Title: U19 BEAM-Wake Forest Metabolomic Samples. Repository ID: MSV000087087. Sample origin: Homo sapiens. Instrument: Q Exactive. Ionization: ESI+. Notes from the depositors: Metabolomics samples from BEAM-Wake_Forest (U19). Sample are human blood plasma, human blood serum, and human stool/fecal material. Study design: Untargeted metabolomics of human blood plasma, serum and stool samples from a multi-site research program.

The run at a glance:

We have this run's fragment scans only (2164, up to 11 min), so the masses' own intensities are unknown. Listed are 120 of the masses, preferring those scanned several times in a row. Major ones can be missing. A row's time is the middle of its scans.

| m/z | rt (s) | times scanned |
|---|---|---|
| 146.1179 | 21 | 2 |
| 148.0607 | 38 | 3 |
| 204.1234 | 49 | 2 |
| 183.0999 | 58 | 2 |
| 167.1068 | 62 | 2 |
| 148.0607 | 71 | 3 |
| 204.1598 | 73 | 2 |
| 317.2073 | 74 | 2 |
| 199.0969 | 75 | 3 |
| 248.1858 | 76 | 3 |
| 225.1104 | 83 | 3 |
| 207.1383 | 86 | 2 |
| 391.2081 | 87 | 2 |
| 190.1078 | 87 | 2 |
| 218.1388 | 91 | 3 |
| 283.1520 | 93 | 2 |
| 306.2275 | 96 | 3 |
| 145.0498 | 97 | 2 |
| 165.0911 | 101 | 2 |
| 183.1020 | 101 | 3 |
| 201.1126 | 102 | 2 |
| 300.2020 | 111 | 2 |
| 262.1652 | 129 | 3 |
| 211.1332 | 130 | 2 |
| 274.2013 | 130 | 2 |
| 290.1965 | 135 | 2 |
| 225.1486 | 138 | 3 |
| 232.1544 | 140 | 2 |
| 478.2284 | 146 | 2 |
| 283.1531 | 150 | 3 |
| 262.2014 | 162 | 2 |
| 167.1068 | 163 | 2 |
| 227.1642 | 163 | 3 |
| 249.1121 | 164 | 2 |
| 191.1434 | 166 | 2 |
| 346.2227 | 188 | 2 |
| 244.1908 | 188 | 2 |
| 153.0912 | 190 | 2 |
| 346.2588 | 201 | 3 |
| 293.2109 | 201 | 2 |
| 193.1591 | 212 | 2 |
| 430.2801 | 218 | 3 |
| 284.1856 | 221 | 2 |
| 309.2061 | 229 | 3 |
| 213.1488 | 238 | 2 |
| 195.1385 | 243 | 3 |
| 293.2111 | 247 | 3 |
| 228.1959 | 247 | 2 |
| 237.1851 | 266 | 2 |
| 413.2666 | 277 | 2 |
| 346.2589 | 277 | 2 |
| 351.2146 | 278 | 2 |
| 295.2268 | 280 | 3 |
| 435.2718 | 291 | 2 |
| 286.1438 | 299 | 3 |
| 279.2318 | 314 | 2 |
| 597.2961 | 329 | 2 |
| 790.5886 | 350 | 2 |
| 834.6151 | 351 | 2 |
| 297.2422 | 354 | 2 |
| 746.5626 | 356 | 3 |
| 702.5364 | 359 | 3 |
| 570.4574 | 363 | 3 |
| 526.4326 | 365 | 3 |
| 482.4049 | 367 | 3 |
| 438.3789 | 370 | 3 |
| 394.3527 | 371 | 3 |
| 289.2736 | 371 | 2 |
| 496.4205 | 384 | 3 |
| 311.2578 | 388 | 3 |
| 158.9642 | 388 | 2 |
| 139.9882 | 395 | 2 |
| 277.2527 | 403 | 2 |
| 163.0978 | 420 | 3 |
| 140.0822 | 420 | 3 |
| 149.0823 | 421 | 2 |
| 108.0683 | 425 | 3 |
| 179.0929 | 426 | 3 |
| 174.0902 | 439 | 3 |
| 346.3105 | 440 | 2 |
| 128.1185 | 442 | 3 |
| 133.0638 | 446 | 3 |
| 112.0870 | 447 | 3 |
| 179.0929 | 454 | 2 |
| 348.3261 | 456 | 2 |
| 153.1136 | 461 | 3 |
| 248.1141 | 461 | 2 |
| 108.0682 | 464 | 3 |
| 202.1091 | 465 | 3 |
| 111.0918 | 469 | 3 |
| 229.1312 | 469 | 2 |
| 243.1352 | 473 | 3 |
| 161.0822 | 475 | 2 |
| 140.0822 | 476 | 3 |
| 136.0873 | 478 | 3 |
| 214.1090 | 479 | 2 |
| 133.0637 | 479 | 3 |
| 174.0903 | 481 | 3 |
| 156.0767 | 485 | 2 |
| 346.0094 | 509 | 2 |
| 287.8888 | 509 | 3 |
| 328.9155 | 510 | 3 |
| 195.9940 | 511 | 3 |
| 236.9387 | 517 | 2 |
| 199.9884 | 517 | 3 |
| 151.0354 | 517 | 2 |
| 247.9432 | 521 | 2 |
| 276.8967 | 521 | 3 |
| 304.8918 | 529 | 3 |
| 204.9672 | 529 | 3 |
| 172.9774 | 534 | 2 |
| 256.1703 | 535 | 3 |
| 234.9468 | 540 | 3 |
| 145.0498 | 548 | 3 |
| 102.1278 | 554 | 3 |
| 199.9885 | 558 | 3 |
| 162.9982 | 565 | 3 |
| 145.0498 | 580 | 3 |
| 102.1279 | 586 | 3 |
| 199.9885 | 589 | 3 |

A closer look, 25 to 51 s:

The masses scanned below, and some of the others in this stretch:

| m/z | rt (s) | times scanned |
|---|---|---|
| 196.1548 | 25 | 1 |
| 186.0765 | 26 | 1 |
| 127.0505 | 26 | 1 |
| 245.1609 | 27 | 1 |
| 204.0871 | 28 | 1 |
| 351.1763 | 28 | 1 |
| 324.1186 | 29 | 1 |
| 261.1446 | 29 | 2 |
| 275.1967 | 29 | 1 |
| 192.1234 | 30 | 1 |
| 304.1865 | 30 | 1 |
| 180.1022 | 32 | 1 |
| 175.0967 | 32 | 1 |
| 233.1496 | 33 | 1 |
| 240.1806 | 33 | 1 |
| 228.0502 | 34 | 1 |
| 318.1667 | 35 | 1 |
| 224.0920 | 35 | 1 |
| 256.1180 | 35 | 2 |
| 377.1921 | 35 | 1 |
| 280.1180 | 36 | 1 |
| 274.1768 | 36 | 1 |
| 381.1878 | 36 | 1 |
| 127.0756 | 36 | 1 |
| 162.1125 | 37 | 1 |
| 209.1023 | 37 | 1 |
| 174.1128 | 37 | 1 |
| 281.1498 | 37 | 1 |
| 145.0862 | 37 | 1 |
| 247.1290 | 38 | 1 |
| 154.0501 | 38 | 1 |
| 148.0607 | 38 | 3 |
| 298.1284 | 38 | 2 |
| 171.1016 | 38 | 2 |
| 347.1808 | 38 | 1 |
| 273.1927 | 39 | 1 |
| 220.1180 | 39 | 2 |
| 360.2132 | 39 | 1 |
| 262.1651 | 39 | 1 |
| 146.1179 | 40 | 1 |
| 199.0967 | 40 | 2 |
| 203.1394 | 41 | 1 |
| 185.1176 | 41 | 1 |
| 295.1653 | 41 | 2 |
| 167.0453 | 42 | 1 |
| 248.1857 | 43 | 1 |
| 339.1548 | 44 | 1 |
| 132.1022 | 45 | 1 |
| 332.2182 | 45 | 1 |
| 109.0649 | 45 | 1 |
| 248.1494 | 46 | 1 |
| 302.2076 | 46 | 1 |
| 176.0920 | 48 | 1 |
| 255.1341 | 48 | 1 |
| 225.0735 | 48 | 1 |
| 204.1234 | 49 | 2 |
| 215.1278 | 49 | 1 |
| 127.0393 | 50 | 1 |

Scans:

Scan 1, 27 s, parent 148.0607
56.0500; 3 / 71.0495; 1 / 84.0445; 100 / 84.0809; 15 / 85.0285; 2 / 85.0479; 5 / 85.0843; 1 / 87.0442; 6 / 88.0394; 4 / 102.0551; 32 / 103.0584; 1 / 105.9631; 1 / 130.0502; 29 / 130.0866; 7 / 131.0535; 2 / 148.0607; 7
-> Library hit: glutamic acid; C5H9NO4; [M+H]+; NC(CCC(=O)O)C(=O)O.
Peaks:
  56.0500 = C3H6N+ (C2H4O4 lost)
  84.0445 = C4H6NO+ (CH2O2 + H2O lost)
  85.0285 = C4H5O2+ (CH5NO2 lost)
  102.0551 = C4H8NO2+ (CH2O2 lost)
  130.0502 = C5H8NO3+ (H2O lost)
  148.0607 = precursor

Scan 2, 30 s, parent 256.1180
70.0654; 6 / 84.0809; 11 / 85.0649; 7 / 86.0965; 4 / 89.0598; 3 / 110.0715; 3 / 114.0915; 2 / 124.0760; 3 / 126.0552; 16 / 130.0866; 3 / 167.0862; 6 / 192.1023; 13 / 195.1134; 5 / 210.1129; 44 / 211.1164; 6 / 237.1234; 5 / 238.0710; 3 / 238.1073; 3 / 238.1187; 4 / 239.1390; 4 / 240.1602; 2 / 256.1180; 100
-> Likely formula C12H17NO5 ([M+H]+, ion C12H18NO5+). Estimated probability 0.87.
Peaks:
  70.0654 = C4H8N+ (C8H10O5 lost)
  84.0809 = C5H10N+ (C7H8O5 lost)
  85.0649 = C5H9O+ (C7H9NO4 lost)
  86.0965 = C5H12N+ (C7H6O5 lost)
  89.0598 = C4H9O2+ (C8H9NO3 lost)
  114.0915 = C6H12NO+ (C6H6O4 lost)
  124.0760 = C7H10NO+ (C5H8O4 lost)
  126.0552 = C6H8NO2+ (C6H10O3 lost)
  130.0866 = C6H12NO2+ (C6H6O3 lost)
  192.1023 = C11H14NO2+ (CH2O2 + H2O lost)
  210.1129 = C11H16NO3+ (CH2O2 lost)
  238.1073 = C12H16NO4+ (H2O lost)
  256.1180 = precursor

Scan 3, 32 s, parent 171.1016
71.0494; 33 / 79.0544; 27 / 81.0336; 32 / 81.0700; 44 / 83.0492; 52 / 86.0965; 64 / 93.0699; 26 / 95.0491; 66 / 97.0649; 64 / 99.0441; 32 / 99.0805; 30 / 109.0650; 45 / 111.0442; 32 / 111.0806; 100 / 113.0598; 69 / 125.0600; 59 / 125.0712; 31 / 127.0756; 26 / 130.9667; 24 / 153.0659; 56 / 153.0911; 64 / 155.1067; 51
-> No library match. Formula: undetermined. Mass differences fit H2O to 153.0911, C2H6O to 125.0600, C2H4O2 to 111.0806. By mass alone: 155.1067 C9H15O2+, 127.0756 C7H11O2+, 125.0712 C6H9N2O+, 125.0600 C7H9O2+, 113.0598 C6H9O2+, 111.0806 C7H11O+, 111.0442 C6H7O2+, 109.0650 C7H9O+, 99.0805 C6H11O+, 99.0441 C5H7O2+, 97.0649 C6H9O+, 95.0491 C6H7O+, 93.0699 C7H9+, 83.0492 C5H7O+, 81.0700 C6H9+, 81.0336 C5H5O+, 79.0544 C6H7+, 71.0494 C4H7O+.

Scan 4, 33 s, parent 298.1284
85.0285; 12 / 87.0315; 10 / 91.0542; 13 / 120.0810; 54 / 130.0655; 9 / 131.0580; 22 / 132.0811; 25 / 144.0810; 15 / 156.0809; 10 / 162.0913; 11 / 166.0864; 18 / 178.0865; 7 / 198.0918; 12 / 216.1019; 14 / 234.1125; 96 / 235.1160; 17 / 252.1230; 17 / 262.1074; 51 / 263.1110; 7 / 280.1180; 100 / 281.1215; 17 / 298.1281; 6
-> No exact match. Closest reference: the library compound, O=CC(NC(Cc1ccccc1)C(=O)O)C(O)C(O)C(O)CO ([M+H]+ 328.1391), shifted by -30.0106 (-CH2O). 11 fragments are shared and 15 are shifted. Likely C14H19NO6, observed as [M+H]+. The formula is firmer than the structure.
Peaks:
  85.0285 = C4H5O2+
  91.0542 = C7H7+
  120.0810 = C8H10N+ (C6H10O6 lost)
  130.0655 = C9H8N+ (C5H12O6 lost)
  132.0811 = C9H10N+ (C5H10O6 lost)
  144.0810 = C10H10N+ (C4H10O6 lost)
  156.0809 = C11H10N+
  162.0913 = C10H12NO+ (C4H8O5 lost)
  166.0864 = C9H12NO2+ (C5H8O4 lost)
  178.0865 = C10H12NO2+ (C4H8O4 lost)
  198.0918 = C13H12NO+
  216.1019 = C13H14NO2+
  234.1125 = C13H16NO3+ (CH2O2 + H2O lost)
  252.1230 = C13H18NO4+ (CH2O2 lost)
  262.1074 = C14H16NO4+ (2 H2O lost)
  280.1180 = C14H18NO5+ (H2O lost)
  298.1281 = precursor

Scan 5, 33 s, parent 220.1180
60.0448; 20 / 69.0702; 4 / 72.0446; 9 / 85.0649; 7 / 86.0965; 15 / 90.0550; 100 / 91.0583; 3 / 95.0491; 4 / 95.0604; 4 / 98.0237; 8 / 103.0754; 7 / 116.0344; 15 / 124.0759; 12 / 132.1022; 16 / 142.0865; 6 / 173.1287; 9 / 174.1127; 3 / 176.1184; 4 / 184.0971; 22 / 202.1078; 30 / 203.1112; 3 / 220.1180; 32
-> Level 2: pantothenic acid | C9H17NO5 | [M+H]+ | OC(C(=O)NCCC(=O)O)C(C)(C)CO.
Peaks:
  69.0702 = C5H9+ (C4H9NO5 lost)
  72.0446 = C3H6NO+ (C6H12O4 lost)
  85.0649 = C5H9O+ (C4H9NO4 lost)
  86.0965 = C5H12N+ (C4H6O5 lost)
  90.0550 = C3H8NO2+ (C6H10O3 lost)
  95.0491 = C6H7O+
  98.0237 = C4H4NO2+
  103.0754 = C5H11O2+ (C4H7NO3 lost)
  116.0344 = C4H6NO3+ (C5H12O2 lost)
  124.0759 = C7H10NO+
  142.0865 = C7H12NO2+ (C2H6O3 lost)
  174.1127 = C8H16NO3+ (CH2O2 lost)
  184.0971 = C9H14NO3+ (2 H2O lost)
  202.1078 = C9H16NO4+ (H2O lost)
  220.1180 = precursor

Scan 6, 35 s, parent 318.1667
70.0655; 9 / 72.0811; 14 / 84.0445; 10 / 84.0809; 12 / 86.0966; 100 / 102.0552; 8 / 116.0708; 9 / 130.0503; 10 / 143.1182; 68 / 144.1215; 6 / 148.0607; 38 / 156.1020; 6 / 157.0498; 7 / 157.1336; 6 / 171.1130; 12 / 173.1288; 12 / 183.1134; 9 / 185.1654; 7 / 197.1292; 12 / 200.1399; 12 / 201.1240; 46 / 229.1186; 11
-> Likely formula C13H23N3O6 ([M+H]+, ion C13H24N3O6+). Estimated probability 0.97.
Peaks:
  70.0655 = C4H8N+
  72.0811 = C4H10N+
  84.0445 = C4H6NO+
  84.0809 = C5H10N+
  86.0966 = C5H12N+
  102.0552 = C4H8NO2+
  116.0708 = C5H10NO2+
  130.0503 = C5H8NO3+ (C8H16N2O3 lost)
  143.1182 = C7H15N2O+ (C6H9NO5 lost)
  148.0607 = C5H10NO4+ (C8H14N2O2 lost)
  156.1020 = C8H14NO2+ (C5H10N2O4 lost)
  157.0498 = C7H9O4+ (C6H15N3O2 lost)
  157.1336 = C8H17N2O+ (C5H7NO5 lost)
  171.1130 = C8H15N2O2+ (C5H9NO4 lost)
  173.1288 = C8H17N2O2+ (C5H7NO4 lost)
  183.1134 = C9H15N2O2+ (C4H9NO4 lost)
  185.1654 = C10H21N2O+ (C3H3NO5 lost)
  197.1292 = C10H17N2O2+ (C3H7NO4 lost)
  200.1399 = C9H18N3O2+ (C4H6O4 lost)
  201.1240 = C9H17N2O3+ (C4H7NO3 lost)
  229.1186 = C10H17N2O4+ (C3H7NO2 lost)

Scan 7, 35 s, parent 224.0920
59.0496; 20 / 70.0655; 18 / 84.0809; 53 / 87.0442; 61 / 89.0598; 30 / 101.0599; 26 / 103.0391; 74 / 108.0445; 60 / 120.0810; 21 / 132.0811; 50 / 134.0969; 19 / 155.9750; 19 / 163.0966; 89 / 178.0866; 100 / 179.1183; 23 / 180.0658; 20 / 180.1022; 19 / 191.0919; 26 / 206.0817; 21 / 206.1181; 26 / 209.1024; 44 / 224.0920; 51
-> Likely formula C11H13NO4 ([M+H]+, ion C11H14NO4+). Estimated probability 0.91.
Chance of each structure for C11H13NO4 [M+H]+:
  CC1(C(=O)O)NCCc2cc(O)c(O)cc21 (8%)
  13-Hydroxystreptazolin, O=C1OC2C(O)C(=CCO)C3=CCCN1C32 (3%)
  something else (89%)
Peaks:
  59.0496 = C3H7O+ (C8H7NO3 lost)
  70.0655 = C4H8N+ (C7H6O4 lost)
  84.0809 = C5H10N+ (C6H4O4 lost)
  87.0442 = C4H7O2+ (C7H7NO2 lost)
  89.0598 = C4H9O2+ (C7H5NO2 lost)
  101.0599 = C5H9O2+ (C6H5NO2 lost)
  103.0391 = C4H7O3+ (C7H7NO lost)
  108.0445 = C6H6NO+ (C5H8O3 lost)
  120.0810 = C8H10N+ (C3H4O4 lost)
  132.0811 = C9H10N+ (C2H4O4 lost)
  134.0969 = C9H12N+ (C2H2O4 lost)
  178.0866 = C10H12NO2+ (CH2O2 lost)
  180.0658 = C9H10NO3+ (C2H4O lost)
  180.1022 = C10H14NO2+ (CO2 lost)
  206.0817 = C11H12NO3+ (H2O lost)
  224.0920 = precursor

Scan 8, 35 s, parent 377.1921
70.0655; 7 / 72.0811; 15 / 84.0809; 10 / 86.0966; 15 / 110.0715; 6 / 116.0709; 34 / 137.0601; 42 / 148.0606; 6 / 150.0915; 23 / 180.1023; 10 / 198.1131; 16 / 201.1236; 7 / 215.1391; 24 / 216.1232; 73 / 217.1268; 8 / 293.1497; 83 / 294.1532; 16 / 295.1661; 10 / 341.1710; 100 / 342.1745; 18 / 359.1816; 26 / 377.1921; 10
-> Likely formula C16H28N2O8 ([M+H]+, ion C16H29N2O8+). Estimated probability 0.96.
Peaks:
  70.0655 = C4H8N+
  72.0811 = C4H10N+
  84.0809 = C5H10N+
  86.0966 = C5H12N+
  116.0709 = C5H10NO2+
  137.0601 = C8H9O2+
  148.0606 = C5H10NO4+
  150.0915 = C9H12NO+
  180.1023 = C10H14NO2+ (C6H15NO6 lost)
  198.1131 = C10H16NO3+ (C6H13NO5 lost)
  201.1236 = C9H17N2O3+ (C7H12O5 lost)
  215.1391 = C10H19N2O3+ (C6H10O5 lost)
  216.1232 = C10H18NO4+ (C6H11NO4 lost)
  293.1497 = C15H21N2O4+
  295.1661 = C15H23N2O4+
  341.1710 = C16H25N2O6+ (2 H2O lost)
  359.1816 = C16H27N2O7+ (H2O lost)
  377.1921 = precursor

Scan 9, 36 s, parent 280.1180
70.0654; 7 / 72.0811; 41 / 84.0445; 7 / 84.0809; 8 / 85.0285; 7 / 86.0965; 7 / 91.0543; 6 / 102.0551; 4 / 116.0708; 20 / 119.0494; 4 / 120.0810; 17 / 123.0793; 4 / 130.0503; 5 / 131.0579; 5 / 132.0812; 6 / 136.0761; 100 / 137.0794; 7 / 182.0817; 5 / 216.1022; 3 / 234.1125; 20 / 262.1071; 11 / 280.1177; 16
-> Elutes with scan 4, and the two masses fit one molecule, C14H19NO6, as [M+H]+ there and [M+H-H2O]+ here. So this ion is probably C14H18NO5+.
Peaks:
  70.0654 = C4H8N+
  72.0811 = C4H10N+
  84.0445 = C4H6NO+ (C10H12O4 lost)
  84.0809 = C5H10N+ (C9H8O5 lost)
  85.0285 = C4H5O2+ (C10H13NO3 lost)
  86.0965 = C5H12N+ (C9H6O5 lost)
  91.0543 = C7H7+ (C7H11NO5 lost)
  102.0551 = C4H8NO2+ (C10H10O3 lost)
  116.0708 = C5H10NO2+ (C9H8O3 lost)
  119.0494 = C8H7O+ (C6H11NO4 lost)
  120.0810 = C8H10N+ (C6H8O5 lost)
  130.0503 = C5H8NO3+ (C9H10O2 lost)
  132.0812 = C9H10N+ (C5H8O5 lost)
  136.0761 = C8H10NO+ (C6H8O4 lost)
  182.0817 = C9H12NO3+ (C5H6O2 lost)
  234.1125 = C13H16NO3+ (CH2O2 lost)
  262.1071 = C14H16NO4+ (H2O lost)
  280.1177 = precursor

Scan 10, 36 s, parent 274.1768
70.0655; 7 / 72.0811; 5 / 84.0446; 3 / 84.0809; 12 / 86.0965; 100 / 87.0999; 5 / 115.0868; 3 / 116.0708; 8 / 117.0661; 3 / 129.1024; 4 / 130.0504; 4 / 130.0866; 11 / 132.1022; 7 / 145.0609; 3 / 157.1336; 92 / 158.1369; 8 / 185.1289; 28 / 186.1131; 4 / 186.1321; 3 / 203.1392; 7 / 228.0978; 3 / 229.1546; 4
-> Likely formula C12H23N3O4 ([M+H]+, ion C12H24N3O4+). Estimated probability 0.96.
Chance of each structure for C12H23N3O4 [M+H]+:
  Ile-Ala-Ala, CCC(C)C(N)C(=O)NC(C)C(=O)NC(C)C(=O)O (15%)
  Leu-Ala-Ala, CC(C)CC(N)C(=O)NC(C)C(=O)NC(C)C(=O)O (11%)
  something else (74%)
Peaks:
  70.0655 = C4H8N+
  72.0811 = C4H10N+
  84.0809 = C5H10N+ (C7H14N2O4 lost)
  86.0965 = C5H12N+ (C7H12N2O4 lost)
  116.0708 = C5H10NO2+ (C7H14N2O2 lost)
  129.1024 = C6H13N2O+ (C6H11NO3 lost)
  130.0866 = C6H12NO2+ (C6H12N2O2 lost)
  132.1022 = C6H14NO2+ (C6H10N2O2 lost)
  157.1336 = C8H17N2O+ (C4H7NO3 lost)
  185.1289 = C9H17N2O2+ (C3H7NO2 lost)
  186.1131 = C9H16NO3+ (C3H8N2O lost)
  203.1392 = C9H19N2O3+ (C3H5NO lost)

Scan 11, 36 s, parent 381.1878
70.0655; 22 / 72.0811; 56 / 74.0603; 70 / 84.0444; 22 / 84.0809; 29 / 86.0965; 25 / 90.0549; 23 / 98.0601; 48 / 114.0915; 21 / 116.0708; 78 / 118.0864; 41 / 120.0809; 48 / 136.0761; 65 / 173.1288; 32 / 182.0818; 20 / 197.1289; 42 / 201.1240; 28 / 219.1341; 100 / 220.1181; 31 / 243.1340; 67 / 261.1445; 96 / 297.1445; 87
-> Likely formula C15H28N2O9 ([M+H]+, ion C15H29N2O9+). Estimated probability 0.83.
Peaks:
  70.0655 = C4H8N+
  72.0811 = C4H10N+
  74.0603 = C3H8NO+
  84.0444 = C4H6NO+
  84.0809 = C5H10N+
  86.0965 = C5H12N+
  90.0549 = C3H8NO2+
  98.0601 = C5H8NO+
  114.0915 = C6H12NO+
  116.0708 = C5H10NO2+
  118.0864 = C5H12NO2+
  120.0809 = C8H10N+
  136.0761 = C8H10NO+
  173.1288 = C8H17N2O2+
  182.0818 = C9H12NO3+
  197.1289 = C10H17N2O2+ (C5H12O7 lost)
  201.1240 = C9H17N2O3+ (C6H12O6 lost)
  219.1341 = C9H19N2O4+ (C6H10O5 lost)
  220.1181 = C9H18NO5+ (C6H11NO4 lost)
  243.1340 = C11H19N2O4+ (C4H10O5 lost)
  261.1445 = C11H21N2O5+ (C4H8O4 lost)
  297.1445 = C14H21N2O5+

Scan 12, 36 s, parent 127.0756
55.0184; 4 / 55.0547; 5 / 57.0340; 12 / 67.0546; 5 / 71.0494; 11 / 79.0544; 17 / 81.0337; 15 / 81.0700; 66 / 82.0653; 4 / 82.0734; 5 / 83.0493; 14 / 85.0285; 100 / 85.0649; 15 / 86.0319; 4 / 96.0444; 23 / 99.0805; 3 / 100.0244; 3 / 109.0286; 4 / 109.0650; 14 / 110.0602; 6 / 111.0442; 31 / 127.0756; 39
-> Ion formula C7H11O2+; adduct and structure open. Estimated probability 1.00.
Peaks:
  55.0547 = C4H7+ (C3H4O2 lost)
  57.0340 = C3H5O+ (C4H6O lost)
  67.0546 = C5H7+ (C2H4O2 lost)
  71.0494 = C4H7O+ (C3H4O lost)
  79.0544 = C6H7+ (CH4O2 lost)
  81.0337 = C5H5O+ (C2H6O lost)
  81.0700 = C6H9+ (CH2O2 lost)
  83.0493 = C5H7O+ (C2H4O lost)
  85.0285 = C4H5O2+ (C3H6 lost)
  85.0649 = C5H9O+ (C2H2O lost)
  109.0650 = C7H9O+ (H2O lost)
  111.0442 = C6H7O2+ (CH4 lost)
  127.0756 = precursor

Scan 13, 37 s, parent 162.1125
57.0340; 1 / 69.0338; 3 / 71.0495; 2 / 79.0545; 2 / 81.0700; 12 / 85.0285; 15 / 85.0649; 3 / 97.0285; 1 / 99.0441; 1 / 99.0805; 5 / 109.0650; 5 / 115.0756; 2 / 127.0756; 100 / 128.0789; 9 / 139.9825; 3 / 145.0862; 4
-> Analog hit: gamma-Octanolactone | CCCCC1CCC(=O)O1 | [M+NH4]+ | delta +1.9793 | +O -CH2. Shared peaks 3, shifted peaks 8. Likely C7H12O3, observed as [M+NH4]+. The formula is firmer than the structure.
Peaks:
  57.0340 = C3H5O+ (C4H11NO2 lost)
  69.0338 = C4H5O+
  71.0495 = C4H7O+ (C3H9NO2 lost)
  79.0545 = C6H7+
  81.0700 = C6H9+
  85.0285 = C4H5O2+
  85.0649 = C5H9O+ (C2H7NO2 lost)
  99.0805 = C6H11O+ (CH5NO2 lost)
  109.0650 = C7H9O+ (2 H2O + NH3 lost)
  127.0756 = C7H11O2+ (H2O + NH3 lost)
  145.0862 = C7H13O3+ (NH3 lost)

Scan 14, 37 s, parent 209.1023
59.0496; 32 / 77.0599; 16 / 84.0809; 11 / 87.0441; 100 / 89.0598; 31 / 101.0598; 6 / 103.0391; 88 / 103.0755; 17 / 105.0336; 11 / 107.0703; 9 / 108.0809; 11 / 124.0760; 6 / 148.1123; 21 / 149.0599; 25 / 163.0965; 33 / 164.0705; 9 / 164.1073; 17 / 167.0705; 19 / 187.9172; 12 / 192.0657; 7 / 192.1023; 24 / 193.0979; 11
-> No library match. Formula: undetermined. Mass differences fit CH2O2 to 163.0965, C5H8O4 to 77.0599. By mass alone: 163.0965 C7H15O4+, 124.0760 C7H10NO+, 108.0809 C7H10N+, 107.0703 C4H11O3+, 103.0755 C5H11O2+, 103.0391 C4H7O3+, 101.0598 C5H9O2+, 89.0598 C4H9O2+, 87.0441 C4H7O2+, 84.0809 C5H10N+, 77.0599 C3H9O2+, 59.0496 C3H7O+.

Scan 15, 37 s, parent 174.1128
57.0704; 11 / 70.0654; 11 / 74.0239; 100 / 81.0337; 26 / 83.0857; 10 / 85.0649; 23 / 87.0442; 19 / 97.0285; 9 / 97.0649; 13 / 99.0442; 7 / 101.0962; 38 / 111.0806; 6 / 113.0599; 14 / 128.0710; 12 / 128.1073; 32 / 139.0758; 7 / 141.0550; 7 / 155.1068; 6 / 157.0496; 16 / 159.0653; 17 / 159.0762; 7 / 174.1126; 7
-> Likely formula C8H15NO3 ([M+H]+, ion C8H16NO3+). Estimated probability 0.98. Class: Carboxylic acids and derivatives.
Chance of each structure for C8H15NO3 [M+H]+:
  2-amino-4-oxooctanoic acid, CCCCC(=O)CC(N)C(=O)O (13%)
  CC(C)CC(=O)CC(N)C(=O)O (in silico) (5%)
  something else (82%)
Peaks:
  57.0704 = C4H9+ (C4H7NO3 lost)
  70.0654 = C4H8N+ (C4H8O3 lost)
  74.0239 = C2H4NO2+ (C6H12O lost)
  81.0337 = C5H5O+
  83.0857 = C6H11+ (C2H5NO3 lost)
  85.0649 = C5H9O+ (C3H7NO2 lost)
  87.0442 = C4H7O2+ (C4H9NO lost)
  97.0285 = C5H5O2+
  97.0649 = C6H9O+ (C2H7NO2 lost)
  99.0442 = C5H7O2+ (C3H9NO lost)
  101.0962 = C6H13O+ (C2H3NO2 lost)
  111.0806 = C7H11O+ (CH5NO2 lost)
  113.0599 = C6H9O2+ (C2H7NO lost)
  128.0710 = C6H10NO2+ (C2H6O lost)
  128.1073 = C7H14NO+ (CH2O2 lost)
  139.0758 = C8H11O2+ (H2O + NH3 lost)
  174.1126 = precursor

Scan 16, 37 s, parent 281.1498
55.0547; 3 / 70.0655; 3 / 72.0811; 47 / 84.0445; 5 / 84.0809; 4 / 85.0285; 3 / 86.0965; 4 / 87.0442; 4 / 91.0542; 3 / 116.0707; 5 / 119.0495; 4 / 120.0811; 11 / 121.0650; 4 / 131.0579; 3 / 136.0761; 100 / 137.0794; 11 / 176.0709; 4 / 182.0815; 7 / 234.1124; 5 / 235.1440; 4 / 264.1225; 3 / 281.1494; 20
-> Tentatively Val-Tyr, CC(C)C(N)C(=O)NC(Cc1ccc(O)cc1)C(=O)O or a related isomer (C14H20N2O4, [M+H]+). Estimated probability 0.67.
Chance of each structure for C14H20N2O4 [M+H]+:
  Val-Tyr, CC(C)C(N)C(=O)NC(Cc1ccc(O)cc1)C(=O)O (22%)
  Tyrosyl-Valine, CC(C)C(NC(=O)C(N)Cc1ccc(O)cc1)C(=O)O (5%)
  something else (73%)
Peaks:
  72.0811 = C4H10N+
  84.0445 = C4H6NO+ (C10H15NO3 lost)
  84.0809 = C5H10N+ (C9H11NO4 lost)
  116.0707 = C5H10NO2+ (C9H11NO2 lost)
  119.0495 = C8H7O+ (C6H14N2O3 lost)
  120.0811 = C8H10N+ (C6H11NO4 lost)
  136.0761 = C8H10NO+ (C6H11NO3 lost)
  182.0815 = C9H12NO3+ (C5H9NO lost)
  234.1124 = C13H16NO3+ (CH5NO lost)
  235.1440 = C13H19N2O2+ (CH2O2 lost)
  281.1494 = precursor

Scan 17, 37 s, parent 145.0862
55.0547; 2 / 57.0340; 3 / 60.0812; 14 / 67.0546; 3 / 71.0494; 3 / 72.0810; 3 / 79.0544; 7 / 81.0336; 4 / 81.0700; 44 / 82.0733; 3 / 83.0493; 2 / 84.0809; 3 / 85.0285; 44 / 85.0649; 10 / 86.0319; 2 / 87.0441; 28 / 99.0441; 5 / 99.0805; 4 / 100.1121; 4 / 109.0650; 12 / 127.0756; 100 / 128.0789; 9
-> Comes out with scan 13, and the two masses fit one molecule, C7H12O3, as [M+NH4]+ there and [M+H]+ here. So this ion is probably C7H13O3+.
Chance of each structure for C7H12O3 [M+H]+:
  3-(oxolan-2-yl)propanoic acid, O=C(O)CCC1CCCO1 (6%)
  5-(2-hydroxypropyl)oxolan-2-one, CC(O)CC1CCC(=O)O1 (4%)
  something else (90%)
Peaks:
  79.0544 = C6H7+
  81.0336 = C5H5O+
  81.0700 = C6H9+ (CH2O2 + H2O lost)
  85.0285 = C4H5O2+ (C3H8O lost)
  85.0649 = C5H9O+ (C2H4O2 lost)
  87.0441 = C4H7O2+ (C3H6O lost)
  99.0441 = C5H7O2+ (C2H6O lost)
  99.0805 = C6H11O+ (CH2O2 lost)
  109.0650 = C7H9O+ (2 H2O lost)
  127.0756 = C7H11O2+ (H2O lost)

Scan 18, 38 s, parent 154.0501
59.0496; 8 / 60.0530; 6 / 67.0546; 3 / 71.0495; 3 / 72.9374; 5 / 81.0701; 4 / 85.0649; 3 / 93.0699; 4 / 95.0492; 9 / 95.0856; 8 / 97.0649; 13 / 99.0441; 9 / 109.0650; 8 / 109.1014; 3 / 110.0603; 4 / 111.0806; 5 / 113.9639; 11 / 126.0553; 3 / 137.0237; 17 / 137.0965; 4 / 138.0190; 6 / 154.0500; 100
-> Best ion formula, uncertain: C7H8NO3+.

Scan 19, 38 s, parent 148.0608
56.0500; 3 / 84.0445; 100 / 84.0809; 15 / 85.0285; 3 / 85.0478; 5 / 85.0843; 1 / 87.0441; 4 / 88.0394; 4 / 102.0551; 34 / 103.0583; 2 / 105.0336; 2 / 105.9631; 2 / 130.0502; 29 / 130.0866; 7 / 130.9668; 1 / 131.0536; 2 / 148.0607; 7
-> Neutral formula C5H9NO4 ([M+H]+); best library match glutamic acid, SMILES NC(CCC(=O)O)C(=O)O.
Peaks:
  56.0500 = C3H6N+ (C2H4O4 lost)
  84.0445 = C4H6NO+ (CH2O2 + H2O lost)
  85.0285 = C4H5O2+ (CH5NO2 lost)
  102.0551 = C4H8NO2+ (CH2O2 lost)
  130.0502 = C5H8NO3+ (H2O lost)
  148.0607 = precursor

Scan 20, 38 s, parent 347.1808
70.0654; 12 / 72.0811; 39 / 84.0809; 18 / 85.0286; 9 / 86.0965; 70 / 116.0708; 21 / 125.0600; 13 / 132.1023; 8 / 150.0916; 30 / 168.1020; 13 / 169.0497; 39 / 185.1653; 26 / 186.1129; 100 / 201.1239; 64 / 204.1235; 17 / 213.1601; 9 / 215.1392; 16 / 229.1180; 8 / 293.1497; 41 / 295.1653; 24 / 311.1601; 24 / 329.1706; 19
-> Likely formula C15H26N2O7 ([M+H]+, ion C15H27N2O7+). Estimated probability 0.73.
Peaks:
  70.0654 = C4H8N+
  72.0811 = C4H10N+
  84.0809 = C5H10N+
  85.0286 = C4H5O2+
  86.0965 = C5H12N+
  116.0708 = C5H10NO2+
  125.0600 = C7H9O2+
  132.1023 = C6H14NO2+
  150.0916 = C9H12NO+ (C6H15NO6 lost)
  168.1020 = C9H14NO2+ (C6H13NO5 lost)
  169.0497 = C8H9O4+ (C7H18N2O3 lost)
  185.1653 = C10H21N2O+ (C5H6O6 lost)
  186.1129 = C9H16NO3+ (C6H11NO4 lost)
  201.1239 = C9H17N2O3+ (C6H10O4 lost)
  204.1235 = C9H18NO4+ (C6H9NO3 lost)
  213.1601 = C11H21N2O2+ (C4H6O5 lost)
  215.1392 = C10H19N2O3+ (C5H8O4 lost)
  229.1180 = C10H17N2O4+ (C5H10O3 lost)
  293.1497 = C15H21N2O4+ (3 H2O lost)
  311.1601 = C15H23N2O5+ (2 H2O lost)
  329.1706 = C15H25N2O6+ (H2O lost)

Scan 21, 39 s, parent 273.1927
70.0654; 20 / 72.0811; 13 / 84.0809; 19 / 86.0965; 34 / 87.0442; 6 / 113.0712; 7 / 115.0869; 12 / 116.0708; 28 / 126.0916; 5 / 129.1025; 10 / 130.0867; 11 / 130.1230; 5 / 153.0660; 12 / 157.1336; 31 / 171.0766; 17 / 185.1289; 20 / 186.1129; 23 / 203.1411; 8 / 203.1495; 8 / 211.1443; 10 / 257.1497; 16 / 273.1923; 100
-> Likely formula C12H24N4O3 ([M+H]+, ion C12H25N4O3+). Estimated probability 0.72.
Chance of each structure for C12H24N4O3 [M+H]+:
  CCCC(=O)NC(CCCNC(=N)N(C)C)C(=O)O (in silico) (6%)
  CCCC(=O)NC(CCCNC(=NC)NC)C(=O)O (5%)
  something else (89%)
Peaks:
  70.0654 = C4H8N+
  72.0811 = C4H10N+
  84.0809 = C5H10N+ (C7H15N3O3 lost)
  86.0965 = C5H12N+ (C7H13N3O3 lost)
  87.0442 = C4H7O2+ (C8H18N4O lost)
  113.0712 = C5H9N2O+ (C7H16N2O2 lost)
  115.0869 = C5H11N2O+ (C7H14N2O2 lost)
  116.0708 = C5H10NO2+ (C7H15N3O lost)
  126.0916 = C7H12NO+ (C5H13N3O2 lost)
  129.1025 = C6H13N2O+ (C6H12N2O2 lost)
  130.0867 = C6H12NO2+ (C6H13N3O lost)
  130.1230 = C7H16NO+ (C5H9N3O2 lost)
  157.1336 = C8H17N2O+ (C4H8N2O2 lost)
  171.0766 = C7H11N2O3+ (C5H14N2 lost)
  185.1289 = C9H17N2O2+ (C3H8N2O lost)
  186.1129 = C9H16NO3+ (C3H9N3 lost)
  203.1411 = C12H17N3+•
  211.1443 = C11H19N2O2+ (CH6N2O lost)
  273.1923 = precursor

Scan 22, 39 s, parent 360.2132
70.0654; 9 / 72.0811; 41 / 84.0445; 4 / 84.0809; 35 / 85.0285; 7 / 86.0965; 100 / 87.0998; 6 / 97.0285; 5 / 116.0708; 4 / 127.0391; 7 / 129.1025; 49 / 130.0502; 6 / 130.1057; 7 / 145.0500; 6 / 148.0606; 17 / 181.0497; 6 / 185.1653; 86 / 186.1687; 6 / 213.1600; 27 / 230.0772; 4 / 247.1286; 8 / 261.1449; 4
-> Likely formula C16H29N3O6 ([M+H]+, ion C16H30N3O6+). Estimated probability 0.99.
Chance of each structure for C16H29N3O6 [M+H]+:
  Val-Ile-Glu, CCC(C)C(NC(=O)C(N)C(C)C)C(=O)NC(CCC(=O)O)C(=O)O (6%)
  Leu-Val-Glu, CC(C)CC(N)C(=O)NC(C(=O)NC(CCC(=O)O)C(=O)O)C(C)C (4%)
  Ile-Val-Glu, CCC(C)C(N)C(=O)NC(C(=O)NC(CCC(=O)O)C(=O)O)C(C)C (4%)
  something else (86%)
Peaks:
  70.0654 = C4H8N+
  72.0811 = C4H10N+
  84.0445 = C4H6NO+
  84.0809 = C5H10N+
  85.0285 = C4H5O2+
  86.0965 = C5H12N+
  97.0285 = C5H5O2+
  116.0708 = C5H10NO2+
  127.0391 = C6H7O3+
  129.1025 = C6H13N2O+
  130.0502 = C5H8NO3+
  145.0500 = C6H9O4+
  148.0606 = C5H10NO4+
  181.0497 = C9H9O4+
  185.1653 = C10H21N2O+ (C6H9NO5 lost)
  213.1600 = C11H21N2O2+ (C5H9NO4 lost)
  247.1286 = C10H19N2O5+ (C6H11NO lost)
  261.1449 = C11H21N2O5+ (C5H9NO lost)

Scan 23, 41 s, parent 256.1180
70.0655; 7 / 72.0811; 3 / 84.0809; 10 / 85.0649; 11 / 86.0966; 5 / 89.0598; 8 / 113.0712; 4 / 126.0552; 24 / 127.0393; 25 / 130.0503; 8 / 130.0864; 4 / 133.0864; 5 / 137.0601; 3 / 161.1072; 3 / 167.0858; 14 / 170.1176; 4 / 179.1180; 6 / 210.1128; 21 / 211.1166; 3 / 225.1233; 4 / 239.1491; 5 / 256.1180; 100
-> Best ion formula, uncertain: C12H18NO5+. Estimated probability 0.81.
Peaks:
  70.0655 = C4H8N+ (C8H10O5 lost)
  72.0811 = C4H10N+ (C8H8O5 lost)
  84.0809 = C5H10N+ (C7H8O5 lost)
  85.0649 = C5H9O+ (C7H9NO4 lost)
  86.0966 = C5H12N+ (C7H6O5 lost)
  89.0598 = C4H9O2+ (C8H9NO3 lost)
  126.0552 = C6H8NO2+ (C6H10O3 lost)
  127.0393 = C6H7O3+ (C6H11NO2 lost)
  130.0503 = C5H8NO3+ (C7H10O2 lost)
  130.0864 = C6H12NO2+ (C6H6O3 lost)
  133.0864 = C6H13O3+ (C6H5NO2 lost)
  137.0601 = C8H9O2+ (C4H9NO3 lost)
  170.1176 = C9H16NO2+ (C3H2O3 lost)
  210.1128 = C11H16NO3+ (CH2O2 lost)
  256.1180 = precursor

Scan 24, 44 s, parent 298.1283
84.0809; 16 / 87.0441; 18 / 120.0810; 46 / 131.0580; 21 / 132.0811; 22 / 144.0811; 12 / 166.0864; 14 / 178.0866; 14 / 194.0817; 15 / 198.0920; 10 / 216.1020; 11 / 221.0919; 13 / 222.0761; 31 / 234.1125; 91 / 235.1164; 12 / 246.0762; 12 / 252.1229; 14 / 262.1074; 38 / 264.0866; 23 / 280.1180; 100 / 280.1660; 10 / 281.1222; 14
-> Likely formula C14H19NO6 ([M+H]+, ion C14H20NO6+). Estimated probability 0.93.
Chance of each structure for C14H19NO6 [M+H]+:
  O=C(O)C(Cc1ccccc1)NCC1(O)OCC(O)C1O (24%)
  O=C(O)C(Cc1ccccc1)NCC(=O)C(O)C(O)CO (19%)
  something else (57%)
Peaks:
  84.0809 = C5H10N+
  87.0441 = C4H7O2+
  120.0810 = C8H10N+ (C6H10O6 lost)
  132.0811 = C9H10N+ (C5H10O6 lost)
  144.0811 = C10H10N+ (C4H10O6 lost)
  166.0864 = C9H12NO2+ (C5H8O4 lost)
  178.0866 = C10H12NO2+ (C4H8O4 lost)
  194.0817 = C10H12NO3+ (C4H8O3 lost)
  198.0920 = C13H12NO+
  216.1020 = C13H14NO2+
  222.0761 = C11H12NO4+ (C3H8O2 lost)
  234.1125 = C13H16NO3+ (CH2O2 + H2O lost)
  246.0762 = C13H12NO4+
  252.1229 = C13H18NO4+ (CH2O2 lost)
  262.1074 = C14H16NO4+ (2 H2O lost)
  264.0866 = C13H14NO5+
  280.1180 = C14H18NO5+ (H2O lost)

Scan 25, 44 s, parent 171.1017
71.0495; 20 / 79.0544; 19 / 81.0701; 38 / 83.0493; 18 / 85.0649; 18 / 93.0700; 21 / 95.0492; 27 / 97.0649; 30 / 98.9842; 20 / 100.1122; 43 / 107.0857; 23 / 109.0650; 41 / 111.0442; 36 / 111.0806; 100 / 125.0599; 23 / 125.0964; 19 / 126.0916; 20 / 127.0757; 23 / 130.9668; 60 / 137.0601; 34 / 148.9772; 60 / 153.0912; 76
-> Likely formula C9H14O3 ([M+H]+, ion C9H15O3+). Estimated probability 0.94.
Chance of each structure for C9H14O3 [M+H]+:
  4-hydroxybut-2-enyl 2-methylbut-2-enoate, CC=C(C)C(=O)OCC=CCO (12%)
  4-hydroxybut-2-enyl 3-methylbut-2-enoate, CC(C)=CC(=O)OCC=CCO (5%)
  something else (83%)
Peaks:
  71.0495 = C4H7O+ (C5H8O2 lost)
  79.0544 = C6H7+ (C3H8O3 lost)
  81.0701 = C6H9+ (C3H6O3 lost)
  83.0493 = C5H7O+ (C4H8O2 lost)
  85.0649 = C5H9O+ (C4H6O2 lost)
  93.0700 = C7H9+ (C2H6O3 lost)
  95.0492 = C6H7O+ (C3H8O2 lost)
  97.0649 = C6H9O+ (C3H6O2 lost)
  107.0857 = C8H11+ (CH2O2 + H2O lost)
  109.0650 = C7H9O+ (C2H6O2 lost)
  111.0442 = C6H7O2+ (C3H8O lost)
  111.0806 = C7H11O+ (C2H4O2 lost)
  125.0599 = C7H9O2+ (C2H6O lost)
  125.0964 = C8H13O+ (CH2O2 lost)
  127.0757 = C7H11O2+ (C2H4O lost)
  137.0601 = C8H9O2+
  153.0912 = C9H13O2+ (H2O lost)

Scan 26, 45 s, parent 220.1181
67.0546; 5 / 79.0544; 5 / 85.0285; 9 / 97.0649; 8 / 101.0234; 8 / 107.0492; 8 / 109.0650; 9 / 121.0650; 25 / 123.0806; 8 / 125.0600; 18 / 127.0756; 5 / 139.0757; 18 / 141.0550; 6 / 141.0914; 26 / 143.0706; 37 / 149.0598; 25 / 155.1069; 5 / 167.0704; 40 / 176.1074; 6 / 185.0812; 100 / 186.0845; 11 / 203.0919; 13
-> Ion formula C9H18NO5+; adduct and structure open. Estimated probability 1.00.
Peaks:
  67.0546 = C5H7+ (C4H11NO5 lost)
  79.0544 = C6H7+
  85.0285 = C4H5O2+ (C5H13NO3 lost)
  97.0649 = C6H9O+ (C3H9NO4 lost)
  101.0234 = C4H5O3+ (C5H13NO2 lost)
  107.0492 = C7H7O+
  109.0650 = C7H9O+
  121.0650 = C8H9O+
  123.0806 = C8H11O+
  125.0600 = C7H9O2+
  127.0756 = C7H11O2+ (C2H7NO3 lost)
  139.0757 = C8H11O2+
  141.0550 = C7H9O3+
  141.0914 = C8H13O2+ (CH5NO3 lost)
  143.0706 = C7H11O3+ (C2H7NO2 lost)
  149.0598 = C9H9O2+
  167.0704 = C9H11O3+ (2 H2O + NH3 lost)
  185.0812 = C9H13O4+ (H2O + NH3 lost)
  203.0919 = C9H15O5+ (NH3 lost)

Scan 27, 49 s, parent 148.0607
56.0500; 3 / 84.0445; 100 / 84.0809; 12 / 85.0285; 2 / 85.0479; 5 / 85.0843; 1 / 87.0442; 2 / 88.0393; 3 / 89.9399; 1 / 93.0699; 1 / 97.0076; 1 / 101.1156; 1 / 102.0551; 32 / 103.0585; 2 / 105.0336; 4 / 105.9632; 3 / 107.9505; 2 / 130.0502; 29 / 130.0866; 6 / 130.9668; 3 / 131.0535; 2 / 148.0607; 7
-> [M+H]+, C5H9NO4, NC(CCC(=O)O)C(=O)O, glutamic acid [level 2].
Peaks:
  56.0500 = C3H6N+ (C2H4O4 lost)
  84.0445 = C4H6NO+ (CH2O2 + H2O lost)
  85.0285 = C4H5O2+ (CH5NO2 lost)
  102.0551 = C4H8NO2+ (CH2O2 lost)
  130.0502 = C5H8NO3+ (H2O lost)
  148.0607 = precursor

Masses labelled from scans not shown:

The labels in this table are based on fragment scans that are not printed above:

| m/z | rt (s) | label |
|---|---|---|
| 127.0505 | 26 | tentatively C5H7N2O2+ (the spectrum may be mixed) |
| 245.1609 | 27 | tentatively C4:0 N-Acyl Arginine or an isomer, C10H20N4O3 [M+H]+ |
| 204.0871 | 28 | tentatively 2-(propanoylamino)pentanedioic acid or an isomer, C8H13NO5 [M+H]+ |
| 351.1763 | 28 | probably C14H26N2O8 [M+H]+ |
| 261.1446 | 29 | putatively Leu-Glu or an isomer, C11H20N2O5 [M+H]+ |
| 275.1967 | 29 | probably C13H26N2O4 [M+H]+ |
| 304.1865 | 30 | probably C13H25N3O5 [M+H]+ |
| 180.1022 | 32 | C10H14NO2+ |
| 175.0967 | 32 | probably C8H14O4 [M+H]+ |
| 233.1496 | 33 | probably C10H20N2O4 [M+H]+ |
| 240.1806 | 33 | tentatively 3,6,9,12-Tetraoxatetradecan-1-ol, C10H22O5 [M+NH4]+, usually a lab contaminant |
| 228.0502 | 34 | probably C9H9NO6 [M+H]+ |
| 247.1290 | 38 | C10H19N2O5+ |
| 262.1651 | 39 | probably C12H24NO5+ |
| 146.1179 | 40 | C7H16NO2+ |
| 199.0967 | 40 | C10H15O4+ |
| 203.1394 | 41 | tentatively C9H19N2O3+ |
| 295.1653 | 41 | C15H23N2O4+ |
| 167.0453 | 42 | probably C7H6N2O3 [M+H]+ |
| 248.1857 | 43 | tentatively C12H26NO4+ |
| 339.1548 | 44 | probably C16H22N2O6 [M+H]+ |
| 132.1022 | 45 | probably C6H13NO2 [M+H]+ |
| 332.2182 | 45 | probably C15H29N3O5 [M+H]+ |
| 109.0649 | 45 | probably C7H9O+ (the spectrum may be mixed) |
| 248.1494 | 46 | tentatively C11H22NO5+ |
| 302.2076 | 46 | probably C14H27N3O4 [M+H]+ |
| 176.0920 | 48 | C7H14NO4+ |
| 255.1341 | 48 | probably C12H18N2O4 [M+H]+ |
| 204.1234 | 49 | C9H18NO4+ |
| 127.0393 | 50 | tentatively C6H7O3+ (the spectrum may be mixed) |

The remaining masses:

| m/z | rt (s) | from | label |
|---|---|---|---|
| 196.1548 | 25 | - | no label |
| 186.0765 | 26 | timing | probably [M+H-H2O]+ of the molecule that gives 204.0871 (tentatively 2-(propanoylamino)pentanedioic acid or an isomer) |
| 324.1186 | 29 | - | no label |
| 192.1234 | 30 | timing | probably [M+NH4]+ of the molecule that gives 175.0967 (C8H14O4) |
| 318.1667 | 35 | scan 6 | probably C13H23N3O6 [M+H]+ |
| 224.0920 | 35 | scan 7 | probably C11H13NO4 [M+H]+ |
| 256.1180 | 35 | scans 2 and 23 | probably C12H17NO5 [M+H]+ |
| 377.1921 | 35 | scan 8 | probably C16H28N2O8 [M+H]+ |
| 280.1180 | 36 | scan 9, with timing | probably [M+H-H2O]+ of the molecule that gives 298.1284 (C14H19NO6) |
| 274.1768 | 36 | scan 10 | probably C12H23N3O4 [M+H]+ |
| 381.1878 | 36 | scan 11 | probably C15H28N2O9 [M+H]+ |
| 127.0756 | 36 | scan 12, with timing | probably [M+H-H2O]+ of the molecule that gives 145.0862 (C7H12O3) |
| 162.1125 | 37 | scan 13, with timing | probably [M+NH4]+ of the molecule that gives 145.0862 (C7H12O3) |
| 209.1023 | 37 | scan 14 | no label |
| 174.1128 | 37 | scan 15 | probably C8H15NO3 [M+H]+ |
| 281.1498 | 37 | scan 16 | tentatively Val-Tyr or an isomer, C14H20N2O4 [M+H]+ |
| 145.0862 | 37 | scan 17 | probably C7H12O3 [M+H]+ |
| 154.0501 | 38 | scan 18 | tentatively C7H8NO3+ |
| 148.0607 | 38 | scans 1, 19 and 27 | putatively glutamic acid, C5H9NO4 [M+H]+ |
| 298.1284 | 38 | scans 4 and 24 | probably C14H19NO6 [M+H]+ |
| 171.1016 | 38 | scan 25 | probably C9H14O3 [M+H]+ |
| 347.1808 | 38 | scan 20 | probably C15H26N2O7 [M+H]+ |
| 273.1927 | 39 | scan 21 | probably C12H24N4O3 [M+H]+ |
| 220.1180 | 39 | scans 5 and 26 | putatively pantothenic acid, C9H17NO5 [M+H]+ |
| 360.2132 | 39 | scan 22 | probably C16H29N3O6 [M+H]+ |
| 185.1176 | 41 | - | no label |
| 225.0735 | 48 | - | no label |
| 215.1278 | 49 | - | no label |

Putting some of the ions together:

- At 28 s, 2 masses probably come from one molecule, tentatively 2-(propanoylamino)pentanedioic acid or an isomer (C8H13NO5): 204.0871 [M+H]+ and 186.0765 [M+H-H2O]+.
- At 32 s, 2 masses probably come from one molecule, C8H14O4: 175.0967 [M+H]+ and 192.1234 [M+NH4]+.
- At 37 s, 3 masses probably come from one molecule, C7H12O3: 145.0862 [M+H]+, 162.1125 [M+NH4]+ and 127.0756 [M+H-H2O]+.
- At 38 s, 2 masses probably come from one molecule, C14H19NO6: 298.1284 [M+H]+ and 280.1180 [M+H-H2O]+.